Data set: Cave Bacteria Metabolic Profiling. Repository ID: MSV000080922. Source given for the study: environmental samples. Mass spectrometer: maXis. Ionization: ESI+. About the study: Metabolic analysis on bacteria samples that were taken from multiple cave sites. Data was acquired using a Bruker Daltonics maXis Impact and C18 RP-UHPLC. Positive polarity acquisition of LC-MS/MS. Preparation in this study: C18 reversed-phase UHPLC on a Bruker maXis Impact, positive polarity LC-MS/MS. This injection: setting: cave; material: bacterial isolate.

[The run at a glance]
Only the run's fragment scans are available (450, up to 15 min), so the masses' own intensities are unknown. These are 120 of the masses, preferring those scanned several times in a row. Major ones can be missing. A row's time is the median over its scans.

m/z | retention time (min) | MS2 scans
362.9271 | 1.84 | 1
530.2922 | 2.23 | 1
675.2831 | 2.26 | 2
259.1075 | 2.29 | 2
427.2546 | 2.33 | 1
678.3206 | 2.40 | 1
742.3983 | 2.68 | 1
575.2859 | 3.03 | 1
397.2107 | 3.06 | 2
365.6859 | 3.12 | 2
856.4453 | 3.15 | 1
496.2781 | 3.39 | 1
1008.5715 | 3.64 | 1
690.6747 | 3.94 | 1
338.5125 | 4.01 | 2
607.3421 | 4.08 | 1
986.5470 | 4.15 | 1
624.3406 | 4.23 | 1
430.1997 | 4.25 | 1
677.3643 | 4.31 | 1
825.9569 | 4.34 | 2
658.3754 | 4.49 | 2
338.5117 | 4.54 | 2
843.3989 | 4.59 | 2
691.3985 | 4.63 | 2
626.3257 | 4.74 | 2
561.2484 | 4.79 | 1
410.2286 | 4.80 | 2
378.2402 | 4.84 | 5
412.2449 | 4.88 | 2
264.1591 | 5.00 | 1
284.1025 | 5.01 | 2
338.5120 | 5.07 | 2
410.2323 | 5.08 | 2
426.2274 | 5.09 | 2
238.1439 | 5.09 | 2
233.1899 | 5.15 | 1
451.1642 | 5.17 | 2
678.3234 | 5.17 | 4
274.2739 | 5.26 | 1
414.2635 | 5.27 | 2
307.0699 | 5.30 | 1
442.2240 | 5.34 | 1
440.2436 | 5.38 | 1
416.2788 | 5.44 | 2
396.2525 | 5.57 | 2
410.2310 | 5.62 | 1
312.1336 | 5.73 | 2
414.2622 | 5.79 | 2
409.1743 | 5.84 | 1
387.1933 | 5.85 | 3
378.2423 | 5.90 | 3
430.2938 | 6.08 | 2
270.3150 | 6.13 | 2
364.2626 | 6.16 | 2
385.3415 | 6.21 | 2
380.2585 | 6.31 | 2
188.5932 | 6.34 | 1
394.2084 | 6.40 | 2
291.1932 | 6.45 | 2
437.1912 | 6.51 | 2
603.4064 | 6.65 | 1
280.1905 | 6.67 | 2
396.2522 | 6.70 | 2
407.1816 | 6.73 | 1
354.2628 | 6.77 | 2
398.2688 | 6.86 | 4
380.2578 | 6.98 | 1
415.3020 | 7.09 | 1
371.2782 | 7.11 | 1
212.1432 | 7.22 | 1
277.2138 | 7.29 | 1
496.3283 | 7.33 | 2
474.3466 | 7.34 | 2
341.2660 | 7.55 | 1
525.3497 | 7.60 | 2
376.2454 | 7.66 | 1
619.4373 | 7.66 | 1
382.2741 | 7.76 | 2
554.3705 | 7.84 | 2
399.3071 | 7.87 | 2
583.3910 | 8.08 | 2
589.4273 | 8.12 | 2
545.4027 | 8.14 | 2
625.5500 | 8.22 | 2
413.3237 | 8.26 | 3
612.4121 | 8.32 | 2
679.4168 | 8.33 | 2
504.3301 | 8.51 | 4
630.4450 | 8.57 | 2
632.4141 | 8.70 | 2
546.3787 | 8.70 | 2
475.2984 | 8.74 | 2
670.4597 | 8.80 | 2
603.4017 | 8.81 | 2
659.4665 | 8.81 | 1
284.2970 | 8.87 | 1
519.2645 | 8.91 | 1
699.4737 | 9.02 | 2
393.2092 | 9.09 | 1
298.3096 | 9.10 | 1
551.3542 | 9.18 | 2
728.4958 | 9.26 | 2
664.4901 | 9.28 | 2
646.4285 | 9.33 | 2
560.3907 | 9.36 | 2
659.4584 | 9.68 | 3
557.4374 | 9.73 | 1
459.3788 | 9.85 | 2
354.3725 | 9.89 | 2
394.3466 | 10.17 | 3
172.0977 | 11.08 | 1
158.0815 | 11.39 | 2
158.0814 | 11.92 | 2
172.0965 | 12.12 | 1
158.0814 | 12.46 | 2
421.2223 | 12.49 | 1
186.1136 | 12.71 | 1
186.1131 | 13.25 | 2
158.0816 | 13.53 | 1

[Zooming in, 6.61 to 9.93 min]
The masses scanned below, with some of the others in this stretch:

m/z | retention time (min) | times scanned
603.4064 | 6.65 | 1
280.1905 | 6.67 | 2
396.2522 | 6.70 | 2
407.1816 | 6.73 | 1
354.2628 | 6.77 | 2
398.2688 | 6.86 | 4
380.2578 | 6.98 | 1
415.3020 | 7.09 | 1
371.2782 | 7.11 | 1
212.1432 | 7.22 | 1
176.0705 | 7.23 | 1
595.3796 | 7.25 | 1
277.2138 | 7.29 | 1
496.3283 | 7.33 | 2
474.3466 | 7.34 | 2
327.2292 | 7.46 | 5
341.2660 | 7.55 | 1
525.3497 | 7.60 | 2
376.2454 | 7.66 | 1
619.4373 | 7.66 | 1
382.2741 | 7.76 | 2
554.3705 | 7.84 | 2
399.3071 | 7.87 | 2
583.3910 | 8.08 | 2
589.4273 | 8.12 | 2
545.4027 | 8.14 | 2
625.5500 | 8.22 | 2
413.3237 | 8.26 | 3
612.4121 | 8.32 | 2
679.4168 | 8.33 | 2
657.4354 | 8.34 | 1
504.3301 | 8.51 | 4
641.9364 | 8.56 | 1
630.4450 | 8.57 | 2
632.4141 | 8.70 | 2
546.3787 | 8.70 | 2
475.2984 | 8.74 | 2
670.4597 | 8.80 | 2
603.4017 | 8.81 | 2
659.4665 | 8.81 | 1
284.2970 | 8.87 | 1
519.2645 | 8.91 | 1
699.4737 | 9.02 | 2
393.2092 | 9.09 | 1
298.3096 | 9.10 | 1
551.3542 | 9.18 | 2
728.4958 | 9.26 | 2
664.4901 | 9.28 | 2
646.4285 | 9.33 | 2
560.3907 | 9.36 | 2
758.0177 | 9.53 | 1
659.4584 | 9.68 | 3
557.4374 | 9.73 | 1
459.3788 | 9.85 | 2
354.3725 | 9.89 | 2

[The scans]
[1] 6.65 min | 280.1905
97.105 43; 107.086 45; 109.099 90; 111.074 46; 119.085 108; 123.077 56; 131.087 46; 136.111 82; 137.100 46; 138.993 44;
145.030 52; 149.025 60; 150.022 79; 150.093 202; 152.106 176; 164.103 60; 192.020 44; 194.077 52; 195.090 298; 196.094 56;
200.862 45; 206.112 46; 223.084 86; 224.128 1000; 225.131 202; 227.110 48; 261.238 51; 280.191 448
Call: Likely formula C16H25NO3 ([M+H]+, ion C16H26NO3+). Estimated probability 0.83.
Annotated peaks:
  m/z 107.086 C8H11+
  m/z 119.085 C9H11+
  m/z 131.087 C10H11+
  m/z 136.111 C9H14N+
  m/z 145.030 C9H5O2+
  m/z 149.025 C8H5O3+
  m/z 150.093 C9H12NO+
  m/z 152.106 C9H14NO+
  m/z 224.128 C12H18NO3+ loss of C4H8
  m/z 280.191 C16H26NO3+ precursor

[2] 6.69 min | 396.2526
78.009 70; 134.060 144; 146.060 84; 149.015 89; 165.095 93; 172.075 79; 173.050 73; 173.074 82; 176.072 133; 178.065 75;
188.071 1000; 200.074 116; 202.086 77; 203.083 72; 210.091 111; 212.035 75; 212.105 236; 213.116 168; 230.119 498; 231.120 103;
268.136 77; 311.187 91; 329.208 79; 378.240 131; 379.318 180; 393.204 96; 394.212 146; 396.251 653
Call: Best ion formula, uncertain: C25H34NO3+. Estimated probability 0.77.
Annotated peaks:
  m/z 134.060 C8H8NO+
  m/z 146.060 C9H8NO+
  m/z 172.075 C11H10NO+
  m/z 176.072 C10H10NO2+
  m/z 178.065 C13H8N+
  m/z 188.071 C11H10NO2+
  m/z 202.086 C12H12NO2+
  m/z 210.091 C14H12NO+
  m/z 212.105 C14H14NO+
  m/z 230.119 C14H16NO2+
  m/z 268.136 C17H18NO2+
  m/z 329.208 C21H29O3+ loss of C4H5N
  m/z 378.240 C25H32NO2+ loss of H2O
  m/z 396.251 C25H34NO3+ precursor
Ranked candidates for C25H33NO3 [M+H]+:
  Aurachin RE, CC(C)=CC(O)CC(C)=CCCC(C)=CCc1c(C)n(O)c2ccccc2c1=O 0.14
  Aurachin A, CC(C)=CCCC(C)=CCCC(C)(O)C1Cc2c(c(C)[n+]([O-])c3ccccc23)O1 0.10
  CC(C)=CCCC(C)=CCCC(C)=CCC1(O)C(=O)C(C)=[N+]([O-])c2ccccc21 0.05
  other 0.71

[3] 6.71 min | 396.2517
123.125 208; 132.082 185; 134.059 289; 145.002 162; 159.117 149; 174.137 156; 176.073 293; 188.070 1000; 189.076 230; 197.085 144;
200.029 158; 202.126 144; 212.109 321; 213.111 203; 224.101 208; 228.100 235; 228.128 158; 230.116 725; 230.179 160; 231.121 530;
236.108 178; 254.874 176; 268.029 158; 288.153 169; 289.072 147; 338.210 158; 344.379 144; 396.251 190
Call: Best ion formula, uncertain: C25H34NO3+. A better scan would help confirm this. Much of the strong signal is not assigned to this ion.

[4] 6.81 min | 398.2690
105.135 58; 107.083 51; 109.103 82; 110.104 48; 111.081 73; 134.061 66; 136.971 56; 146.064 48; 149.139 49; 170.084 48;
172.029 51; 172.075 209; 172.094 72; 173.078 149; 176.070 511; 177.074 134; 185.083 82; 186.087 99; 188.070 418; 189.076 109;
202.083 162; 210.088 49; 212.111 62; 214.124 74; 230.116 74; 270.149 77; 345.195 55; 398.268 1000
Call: Best ion formula, uncertain: C25H36NO3+. Estimated probability 0.64.
Annotated peaks:
  m/z 111.081 C7H11O+
  m/z 134.061 C8H8NO+
  m/z 172.075 C11H10NO+
  m/z 176.070 C10H10NO2+
  m/z 188.070 C11H10NO2+
  m/z 214.124 C14H16NO+
  m/z 230.116 C14H16NO2+
  m/z 270.149 C17H20NO2+
  m/z 398.268 C25H36NO3+ precursor

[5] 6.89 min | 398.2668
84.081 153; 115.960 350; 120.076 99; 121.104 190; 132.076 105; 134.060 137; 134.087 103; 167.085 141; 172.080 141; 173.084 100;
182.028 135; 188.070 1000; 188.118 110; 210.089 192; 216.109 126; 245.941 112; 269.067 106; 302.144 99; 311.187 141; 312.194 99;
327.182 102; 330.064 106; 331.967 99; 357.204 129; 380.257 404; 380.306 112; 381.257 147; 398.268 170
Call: Precursor loses H2O to 380.257. By mass alone: 84.081 C5H10N+. Commonly read as 84.081 (lysine or pipecolate immonium), though other structures fit.

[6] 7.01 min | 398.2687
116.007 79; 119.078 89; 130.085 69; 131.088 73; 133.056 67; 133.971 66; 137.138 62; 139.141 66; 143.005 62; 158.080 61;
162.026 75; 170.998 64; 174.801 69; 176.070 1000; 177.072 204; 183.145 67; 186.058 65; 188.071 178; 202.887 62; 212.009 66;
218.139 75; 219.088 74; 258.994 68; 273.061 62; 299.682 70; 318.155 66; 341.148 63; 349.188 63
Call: Best ion formula, uncertain: C25H36NO3+. Estimated probability 0.63.
Annotated peaks:
  m/z 130.085 C6H12NO2+
  m/z 158.080 C7H12NO3+
  m/z 176.070 C10H10NO2+
  m/z 188.071 C11H10NO2+

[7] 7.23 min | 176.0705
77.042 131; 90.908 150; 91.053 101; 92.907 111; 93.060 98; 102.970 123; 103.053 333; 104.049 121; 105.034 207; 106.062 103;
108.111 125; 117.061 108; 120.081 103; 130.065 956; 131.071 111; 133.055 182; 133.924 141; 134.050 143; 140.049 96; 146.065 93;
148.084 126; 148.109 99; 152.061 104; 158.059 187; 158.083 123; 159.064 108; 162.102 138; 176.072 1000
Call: Likely formula C10H9NO2 ([M+H]+, ion C10H10NO2+).

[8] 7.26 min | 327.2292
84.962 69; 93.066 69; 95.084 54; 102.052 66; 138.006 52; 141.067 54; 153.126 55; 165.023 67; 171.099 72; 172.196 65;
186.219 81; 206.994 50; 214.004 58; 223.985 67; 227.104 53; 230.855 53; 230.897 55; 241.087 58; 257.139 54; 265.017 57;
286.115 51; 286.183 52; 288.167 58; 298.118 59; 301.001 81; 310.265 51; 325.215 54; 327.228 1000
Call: Best ion formula, uncertain: C22H31O2+. A better scan would help confirm this.

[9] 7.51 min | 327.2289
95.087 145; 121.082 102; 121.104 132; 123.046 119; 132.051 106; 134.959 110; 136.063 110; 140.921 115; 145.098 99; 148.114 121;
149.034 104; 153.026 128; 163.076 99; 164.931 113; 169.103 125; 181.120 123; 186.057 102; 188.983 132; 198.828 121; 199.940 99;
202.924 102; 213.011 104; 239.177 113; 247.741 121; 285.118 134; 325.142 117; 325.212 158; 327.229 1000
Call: Composition C20H32NaO2+; not identified further. Another ion of the same compound would help confirm this. Much of the strong signal is not assigned to this ion.

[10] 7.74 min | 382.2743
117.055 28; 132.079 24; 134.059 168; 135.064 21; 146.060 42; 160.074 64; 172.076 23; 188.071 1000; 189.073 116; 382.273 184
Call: Likely formula C25H35NO2 ([M+H]+, ion C25H36NO2+). Estimated probability 0.83.
Annotated peaks:
  m/z 134.059 C8H8NO+
  m/z 146.060 C9H8NO+
  m/z 160.074 C10H10NO+
  m/z 188.071 C11H10NO2+
  m/z 382.273 C25H36NO2+ precursor
Ranked candidates for C25H35NO2 [M+H]+:
  CC(C)=CCCC(C)CCCC(C)=CCc1c(C)n(O)c2ccccc2c1=O (in silico) 0.11
  other 0.89

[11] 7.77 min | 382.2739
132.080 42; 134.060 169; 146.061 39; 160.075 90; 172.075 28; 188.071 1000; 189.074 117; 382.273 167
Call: Likely formula C25H35NO2 ([M+H]+, ion C25H36NO2+). Estimated probability 0.84.
Annotated peaks:
  m/z 132.080 C9H10N+
  m/z 134.060 C8H8NO+
  m/z 160.075 C10H10NO+
  m/z 188.071 C11H10NO2+
  m/z 382.273 C25H36NO2+ precursor
Ranked candidates for C25H35NO2 [M+H]+:
  CC(C)=CCCC(C)CCCC(C)=CCc1c(C)n(O)c2ccccc2c1=O (in silico) 0.11
  other 0.89

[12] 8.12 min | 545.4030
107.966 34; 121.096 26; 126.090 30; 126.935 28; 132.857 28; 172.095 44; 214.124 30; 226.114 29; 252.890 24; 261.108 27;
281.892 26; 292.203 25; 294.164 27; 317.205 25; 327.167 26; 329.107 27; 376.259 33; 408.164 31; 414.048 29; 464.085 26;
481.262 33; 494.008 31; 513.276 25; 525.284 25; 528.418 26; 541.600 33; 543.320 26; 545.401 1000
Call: Best ion formula, uncertain: C28H58NaO8+. Another ion of the same compound would help confirm this.

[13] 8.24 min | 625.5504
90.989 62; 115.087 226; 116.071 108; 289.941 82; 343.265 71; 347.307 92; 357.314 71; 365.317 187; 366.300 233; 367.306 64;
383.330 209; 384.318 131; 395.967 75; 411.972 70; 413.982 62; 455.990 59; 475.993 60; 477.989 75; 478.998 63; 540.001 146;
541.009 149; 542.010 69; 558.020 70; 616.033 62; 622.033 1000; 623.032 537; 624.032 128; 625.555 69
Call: Composition C37H73N2O5+; not identified further. Much of the strong signal is not assigned to this ion.

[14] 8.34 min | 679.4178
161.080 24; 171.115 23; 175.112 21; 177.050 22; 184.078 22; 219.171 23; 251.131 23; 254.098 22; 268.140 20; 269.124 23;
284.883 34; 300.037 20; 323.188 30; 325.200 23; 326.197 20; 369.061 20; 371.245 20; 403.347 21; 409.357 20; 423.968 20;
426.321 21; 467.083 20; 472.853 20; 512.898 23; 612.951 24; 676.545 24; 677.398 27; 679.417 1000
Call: Composition C39H60NaO8+; not identified further. Another ion of the same compound would help confirm this. Estimated probability 0.91.
Annotated peaks:
  m/z 161.080 C7H13O4+
  m/z 177.050 C8H10NaO3+
  m/z 219.171 C13H24NaO+
  m/z 251.131 C14H19O4+
  m/z 269.124 C10H21O8+
  m/z 323.188 C18H27O5+
  m/z 403.347 C23H47O5+
  m/z 679.417 C39H60NaO8+ precursor

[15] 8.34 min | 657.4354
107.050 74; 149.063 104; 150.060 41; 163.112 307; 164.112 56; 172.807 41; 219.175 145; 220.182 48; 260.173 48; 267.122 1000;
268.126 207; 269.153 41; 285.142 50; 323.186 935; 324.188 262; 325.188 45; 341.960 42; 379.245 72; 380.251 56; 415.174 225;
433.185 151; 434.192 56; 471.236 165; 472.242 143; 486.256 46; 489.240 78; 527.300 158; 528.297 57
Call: Tentatively CC(C)(C)c1cc(CCC(=O)OCC(CO)(CO)COC(=O)CCc2cc(C(C)(C)C)c(O)c(C(C)(C)C)c2)cc(C(C)(C)C)c1O (C39H60O8, [M+H]+). Estimated probability 0.63.
Annotated peaks:
  m/z 107.050 C7H7O+
  m/z 163.112 C11H15O+
  m/z 219.175 C15H23O+
  m/z 267.122 C14H19O5+
  m/z 269.153 C18H21O2+
  m/z 323.186 C18H27O5+
  m/z 379.245 C22H35O5+
  m/z 415.174 C23H27O7+
  m/z 433.185 C23H29O8+
  m/z 471.236 C27H35O7+
  m/z 527.300 C31H43O7+
Ranked candidates for C39H60O8 [M+H]+:
  CC(C)(C)c1cc(CCC(=O)OCC(CO)(CO)COC(=O)CCc2cc(C(C)(C)C)c(O)c(C(C)(C)C)c2)cc(C(C)(C)C)c1O 0.63
  CC(C)(C)c1cc(CCC(=O)OCC(C)(COC(=O)CCc2cc(C(C)(C)C)c(O)c(C(C)(C)C)c2)C(O)O)cc(C(C)(C)C)c1O 0.07
  other 0.30

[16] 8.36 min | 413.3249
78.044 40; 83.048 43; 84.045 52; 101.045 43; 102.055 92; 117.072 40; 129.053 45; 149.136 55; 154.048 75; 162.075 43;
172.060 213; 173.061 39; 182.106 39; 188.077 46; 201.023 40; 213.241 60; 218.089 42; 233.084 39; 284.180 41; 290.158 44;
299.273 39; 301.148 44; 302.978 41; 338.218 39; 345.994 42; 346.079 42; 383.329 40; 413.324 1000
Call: By mass alone: 102.055 C4H8NO2+.

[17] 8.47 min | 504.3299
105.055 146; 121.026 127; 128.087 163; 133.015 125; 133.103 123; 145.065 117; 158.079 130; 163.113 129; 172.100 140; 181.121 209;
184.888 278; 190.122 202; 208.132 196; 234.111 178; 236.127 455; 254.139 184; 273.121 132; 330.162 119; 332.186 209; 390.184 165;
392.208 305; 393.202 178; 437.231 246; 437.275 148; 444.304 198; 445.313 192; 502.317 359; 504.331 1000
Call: Likely formula C27H47NO6 ([M+Na]+, ion C27H47NNaO6+). A better scan would help confirm this. Estimated probability 0.86.
Annotated peaks:
  m/z 105.055 C4H9O3+
  m/z 121.026 C5H6NaO2+
  m/z 133.015 C4H5O5+
  m/z 133.103 C10H13+
  m/z 145.065 C10H9O+
  m/z 158.079 C5H13NNaO3+
  m/z 163.113 C11H15O+
  m/z 332.186 C17H27NNaO4+
  m/z 392.208 C19H31NNaO6+
  m/z 444.304 C25H43NNaO4+ loss of C2H4O2
  m/z 504.331 C27H47NNaO6+ precursor

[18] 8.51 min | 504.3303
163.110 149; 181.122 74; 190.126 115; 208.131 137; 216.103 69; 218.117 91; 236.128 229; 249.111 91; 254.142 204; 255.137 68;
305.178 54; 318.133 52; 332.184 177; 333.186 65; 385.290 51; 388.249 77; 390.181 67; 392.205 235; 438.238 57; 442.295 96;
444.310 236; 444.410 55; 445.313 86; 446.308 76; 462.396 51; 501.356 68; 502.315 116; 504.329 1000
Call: Likely formula C27H47NO6 ([M+Na]+, ion C27H47NNaO6+). A better scan would help confirm this. Estimated probability 0.85.
Annotated peaks:
  m/z 181.122 C11H17O2+
  m/z 216.103 C13H14NO2+
  m/z 305.178 C18H25O4+
  m/z 318.133 C15H21NNaO5+
  m/z 332.184 C17H27NNaO4+
  m/z 385.290 C20H42NaO5+
  m/z 388.249 C21H35NNaO4+
  m/z 392.205 C19H31NNaO6+
  m/z 444.310 C25H43NNaO4+ loss of C2H4O2
  m/z 504.329 C27H47NNaO6+ precursor

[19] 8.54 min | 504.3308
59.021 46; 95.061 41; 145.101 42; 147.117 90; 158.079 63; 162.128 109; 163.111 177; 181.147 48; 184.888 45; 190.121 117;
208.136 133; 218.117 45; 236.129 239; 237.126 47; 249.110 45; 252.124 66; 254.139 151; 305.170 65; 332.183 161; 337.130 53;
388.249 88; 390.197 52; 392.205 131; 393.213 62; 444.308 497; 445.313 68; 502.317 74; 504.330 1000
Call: Best ion formula, uncertain: C27H47NNaO6+. Estimated probability 0.61.
Annotated peaks:
  m/z 147.117 C11H15+
  m/z 158.079 C5H13NNaO3+
  m/z 162.128 C11H16N+
  m/z 208.136 C12H18NO2+
  m/z 236.129 C13H18NO3+
  m/z 252.124 C13H18NO4+
  m/z 305.170 C16H26NaO4+
  m/z 332.183 C17H27NNaO4+
  m/z 388.249 C21H35NNaO4+
  m/z 392.205 C19H31NNaO6+
  m/z 444.308 C25H43NNaO4+ loss of C2H4O2
  m/z 504.330 C27H47NNaO6+ precursor

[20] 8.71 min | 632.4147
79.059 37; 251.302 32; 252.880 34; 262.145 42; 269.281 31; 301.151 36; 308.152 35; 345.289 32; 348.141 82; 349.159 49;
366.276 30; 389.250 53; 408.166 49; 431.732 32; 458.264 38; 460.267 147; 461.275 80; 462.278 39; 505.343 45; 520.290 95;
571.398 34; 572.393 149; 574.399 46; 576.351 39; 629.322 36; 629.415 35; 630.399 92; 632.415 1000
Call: Best ion formula, uncertain: C34H59NNaO8+. A better scan would help confirm this. Estimated probability 0.73.
Annotated peaks:
  m/z 262.145 C15H20NO3+
  m/z 269.281 C18H37O+
  m/z 308.152 C16H22NO5+
  m/z 348.141 C16H23NNaO6+
  m/z 349.159 C17H26NaO6+
  m/z 366.276 C23H37NNaO+
  m/z 408.166 C18H27NNaO8+
  m/z 460.267 C24H39NNaO6+
  m/z 520.290 C26H43NNaO8+
  m/z 571.398 C33H56NaO6+ loss of CH3NO2
  m/z 572.393 C32H55NNaO6+ loss of C2H4O2
  m/z 576.351 C30H51NNaO8+ loss of C4H8
  m/z 632.415 C34H59NNaO8+ precursor

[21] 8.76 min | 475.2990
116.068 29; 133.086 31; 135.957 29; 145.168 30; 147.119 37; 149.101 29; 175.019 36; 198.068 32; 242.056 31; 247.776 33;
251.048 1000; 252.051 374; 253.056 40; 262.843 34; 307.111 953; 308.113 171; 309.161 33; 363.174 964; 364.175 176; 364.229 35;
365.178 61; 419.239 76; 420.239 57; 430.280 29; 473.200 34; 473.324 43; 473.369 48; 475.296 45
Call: Likely formula C28H43O4P ([M+H]+, ion C28H44O4P+). Estimated probability 0.88.
Annotated peaks:
  m/z 307.111 C16H20O4P+
  m/z 363.174 C20H28O4P+
  m/z 419.239 C24H36O4P+ loss of C4H8
  m/z 475.296 C28H44O4P+ precursor

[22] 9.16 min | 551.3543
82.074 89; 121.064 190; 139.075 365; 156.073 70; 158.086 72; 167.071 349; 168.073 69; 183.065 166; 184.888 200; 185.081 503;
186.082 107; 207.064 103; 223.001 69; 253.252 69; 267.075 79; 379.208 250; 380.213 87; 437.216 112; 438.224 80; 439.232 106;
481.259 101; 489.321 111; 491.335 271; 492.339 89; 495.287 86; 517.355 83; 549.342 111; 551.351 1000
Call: Likely formula C29H52O8 ([M+Na]+, ion C29H52NaO8+). A better scan would help confirm this. Estimated probability 0.76.
Annotated peaks:
  m/z 139.075 C8H11O2+
  m/z 167.071 C9H11O3+
  m/z 183.065 C9H11O4+
  m/z 185.081 C9H13O4+
  m/z 253.252 C17H33O+
  m/z 379.208 C19H32NaO6+
  m/z 437.216 C21H34NaO8+
  m/z 439.232 C21H36NaO8+
  m/z 491.335 C27H48NaO6+ loss of C2H4O2
  m/z 551.351 C29H52NaO8+ precursor

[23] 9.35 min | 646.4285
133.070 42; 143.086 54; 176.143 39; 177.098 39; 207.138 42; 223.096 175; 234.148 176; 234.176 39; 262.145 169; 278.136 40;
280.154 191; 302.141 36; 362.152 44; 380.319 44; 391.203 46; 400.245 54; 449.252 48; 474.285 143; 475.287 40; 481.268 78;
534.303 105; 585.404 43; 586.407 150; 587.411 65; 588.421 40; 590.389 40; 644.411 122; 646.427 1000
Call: Likely formula C35H61NO8 ([M+Na]+, ion C35H61NNaO8+). A better scan would help confirm this. Estimated probability 0.71.
Annotated peaks:
  m/z 143.086 C11H11+
  m/z 262.145 C15H20NO3+
  m/z 302.141 C17H20NO4+
  m/z 380.319 C23H42NO3+
  m/z 400.245 C22H35NNaO4+
  m/z 474.285 C25H41NNaO6+
  m/z 534.303 C27H45NNaO8+
  m/z 586.407 C33H57NNaO6+ loss of C2H4O2
  m/z 646.427 C35H61NNaO8+ precursor

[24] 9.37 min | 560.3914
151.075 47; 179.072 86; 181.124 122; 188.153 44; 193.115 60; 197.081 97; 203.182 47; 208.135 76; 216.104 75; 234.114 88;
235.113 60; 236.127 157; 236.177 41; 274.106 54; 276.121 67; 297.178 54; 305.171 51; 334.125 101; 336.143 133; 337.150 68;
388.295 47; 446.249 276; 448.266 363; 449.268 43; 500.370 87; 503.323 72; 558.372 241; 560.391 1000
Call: Best ion formula, uncertain: C31H55NNaO6+. A better scan would help confirm this. Estimated probability 0.71.
Annotated peaks:
  m/z 179.072 C10H11O3+
  m/z 181.124 C11H17O2+
  m/z 197.081 C10H13O4+
  m/z 208.135 C12H18NO2+
  m/z 216.104 C13H14NO2+
  m/z 234.114 C13H16NO3+
  m/z 235.113 C17H15O+
  m/z 305.171 C16H26NaO4+
  m/z 334.125 C15H21NNaO6+
  m/z 336.143 C15H23NNaO6+
  m/z 446.249 C23H37NNaO6+
  m/z 448.266 C23H39NNaO6+
  m/z 500.370 C29H51NNaO4+ loss of C2H4O2
  m/z 560.391 C31H55NNaO6+ precursor

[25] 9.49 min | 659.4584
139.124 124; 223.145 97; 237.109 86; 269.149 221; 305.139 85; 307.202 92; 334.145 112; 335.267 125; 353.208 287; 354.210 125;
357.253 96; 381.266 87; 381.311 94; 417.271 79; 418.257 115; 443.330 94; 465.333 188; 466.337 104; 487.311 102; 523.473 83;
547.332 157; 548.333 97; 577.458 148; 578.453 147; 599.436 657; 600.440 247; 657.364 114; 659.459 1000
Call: Likely formula C36H64N2O7 ([M+Na]+, ion C36H64N2NaO7+). A better scan would help confirm this. Estimated probability 0.81.
Annotated peaks:
  m/z 139.124 C8H15N2+
  m/z 487.311 C26H44N2NaO5+
  m/z 547.332 C28H48N2NaO7+
  m/z 599.436 C34H60N2NaO5+ loss of C2H4O2
  m/z 659.459 C36H64N2NaO7+ precursor

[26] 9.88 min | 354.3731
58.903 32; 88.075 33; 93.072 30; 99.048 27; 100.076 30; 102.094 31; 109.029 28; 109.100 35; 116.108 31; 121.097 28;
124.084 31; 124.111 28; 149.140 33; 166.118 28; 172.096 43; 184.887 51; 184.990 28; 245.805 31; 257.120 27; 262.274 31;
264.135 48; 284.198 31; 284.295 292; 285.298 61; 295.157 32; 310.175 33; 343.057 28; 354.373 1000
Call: Likely formula C23H47NO ([M+H]+, ion C23H48NO+).

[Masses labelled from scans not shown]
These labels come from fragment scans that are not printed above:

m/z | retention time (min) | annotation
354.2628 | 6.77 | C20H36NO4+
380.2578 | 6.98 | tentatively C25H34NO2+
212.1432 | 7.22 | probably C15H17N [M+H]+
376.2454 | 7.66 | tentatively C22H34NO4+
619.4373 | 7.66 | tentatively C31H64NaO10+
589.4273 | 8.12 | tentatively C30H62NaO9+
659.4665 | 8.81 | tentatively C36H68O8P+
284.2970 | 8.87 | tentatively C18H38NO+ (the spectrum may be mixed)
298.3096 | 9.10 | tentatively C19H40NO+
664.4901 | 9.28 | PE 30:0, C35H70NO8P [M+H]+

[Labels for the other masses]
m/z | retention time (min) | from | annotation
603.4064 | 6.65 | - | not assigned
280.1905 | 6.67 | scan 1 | probably C16H25NO3 [M+H]+
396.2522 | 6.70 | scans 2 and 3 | tentatively C25H34NO3+
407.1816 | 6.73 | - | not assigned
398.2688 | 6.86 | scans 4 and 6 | tentatively C25H36NO3+
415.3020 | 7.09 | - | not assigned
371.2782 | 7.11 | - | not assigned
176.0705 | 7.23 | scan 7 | probably C10H9NO2 [M+H]+
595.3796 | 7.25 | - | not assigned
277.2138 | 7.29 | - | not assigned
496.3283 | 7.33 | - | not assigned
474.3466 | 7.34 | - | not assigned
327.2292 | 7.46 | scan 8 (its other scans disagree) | tentatively C22H31O2+
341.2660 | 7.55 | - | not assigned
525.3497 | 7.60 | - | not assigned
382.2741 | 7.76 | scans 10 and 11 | probably C25H35NO2 [M+H]+
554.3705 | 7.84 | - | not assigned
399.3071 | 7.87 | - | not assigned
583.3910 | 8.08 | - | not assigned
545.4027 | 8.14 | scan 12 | tentatively C28H58NaO8+
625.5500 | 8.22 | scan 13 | probably C37H73N2O5+ (the spectrum may be mixed)
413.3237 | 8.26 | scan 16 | not assigned
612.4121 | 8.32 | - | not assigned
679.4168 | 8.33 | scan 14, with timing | probably [M+Na]+ of the molecule that gives 657.4354 (C39H60O8), usually a lab contaminant
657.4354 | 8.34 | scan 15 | tentatively CC(C)(C)c1cc(CCC(=O)OCC(CO)(CO)COC(=O)CCc2cc(C(C)(C)C)c(O)c(C(C)(C)C)c2)cc(C(C)(C)C)c1O, C39H60O8 [M+H]+, usually a lab contaminant
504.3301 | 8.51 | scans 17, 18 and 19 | probably C27H47NO6 [M+Na]+
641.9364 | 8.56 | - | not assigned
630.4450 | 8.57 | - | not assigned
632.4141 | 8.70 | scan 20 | tentatively C34H59NNaO8+
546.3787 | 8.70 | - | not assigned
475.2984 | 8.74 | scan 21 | probably C28H43O4P [M+H]+
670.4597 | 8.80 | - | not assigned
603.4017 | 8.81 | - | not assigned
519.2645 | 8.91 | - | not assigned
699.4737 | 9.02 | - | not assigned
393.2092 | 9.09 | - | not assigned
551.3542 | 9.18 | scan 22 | probably C29H52O8 [M+Na]+
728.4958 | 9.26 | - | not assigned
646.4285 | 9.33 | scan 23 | probably C35H61NO8 [M+Na]+
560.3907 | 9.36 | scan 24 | tentatively C31H55NNaO6+
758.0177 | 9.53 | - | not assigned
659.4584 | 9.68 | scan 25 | probably C36H64N2O7 [M+Na]+
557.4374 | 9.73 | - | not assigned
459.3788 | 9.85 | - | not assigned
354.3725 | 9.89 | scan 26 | probably C23H47NO [M+H]+

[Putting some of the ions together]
- At 8.34 min, 2 masses probably come from one molecule, tentatively CC(C)(C)c1cc(CCC(=O)OCC(CO)(CO)COC(=O)CCc2cc(C(C)(C)C)c(O)c(C(C)(C)C)c2)cc(C(C)(C)C)c1O (C39H60O8), usually a lab contaminant: 657.4354 [M+H]+ and 679.4168 [M+Na]+.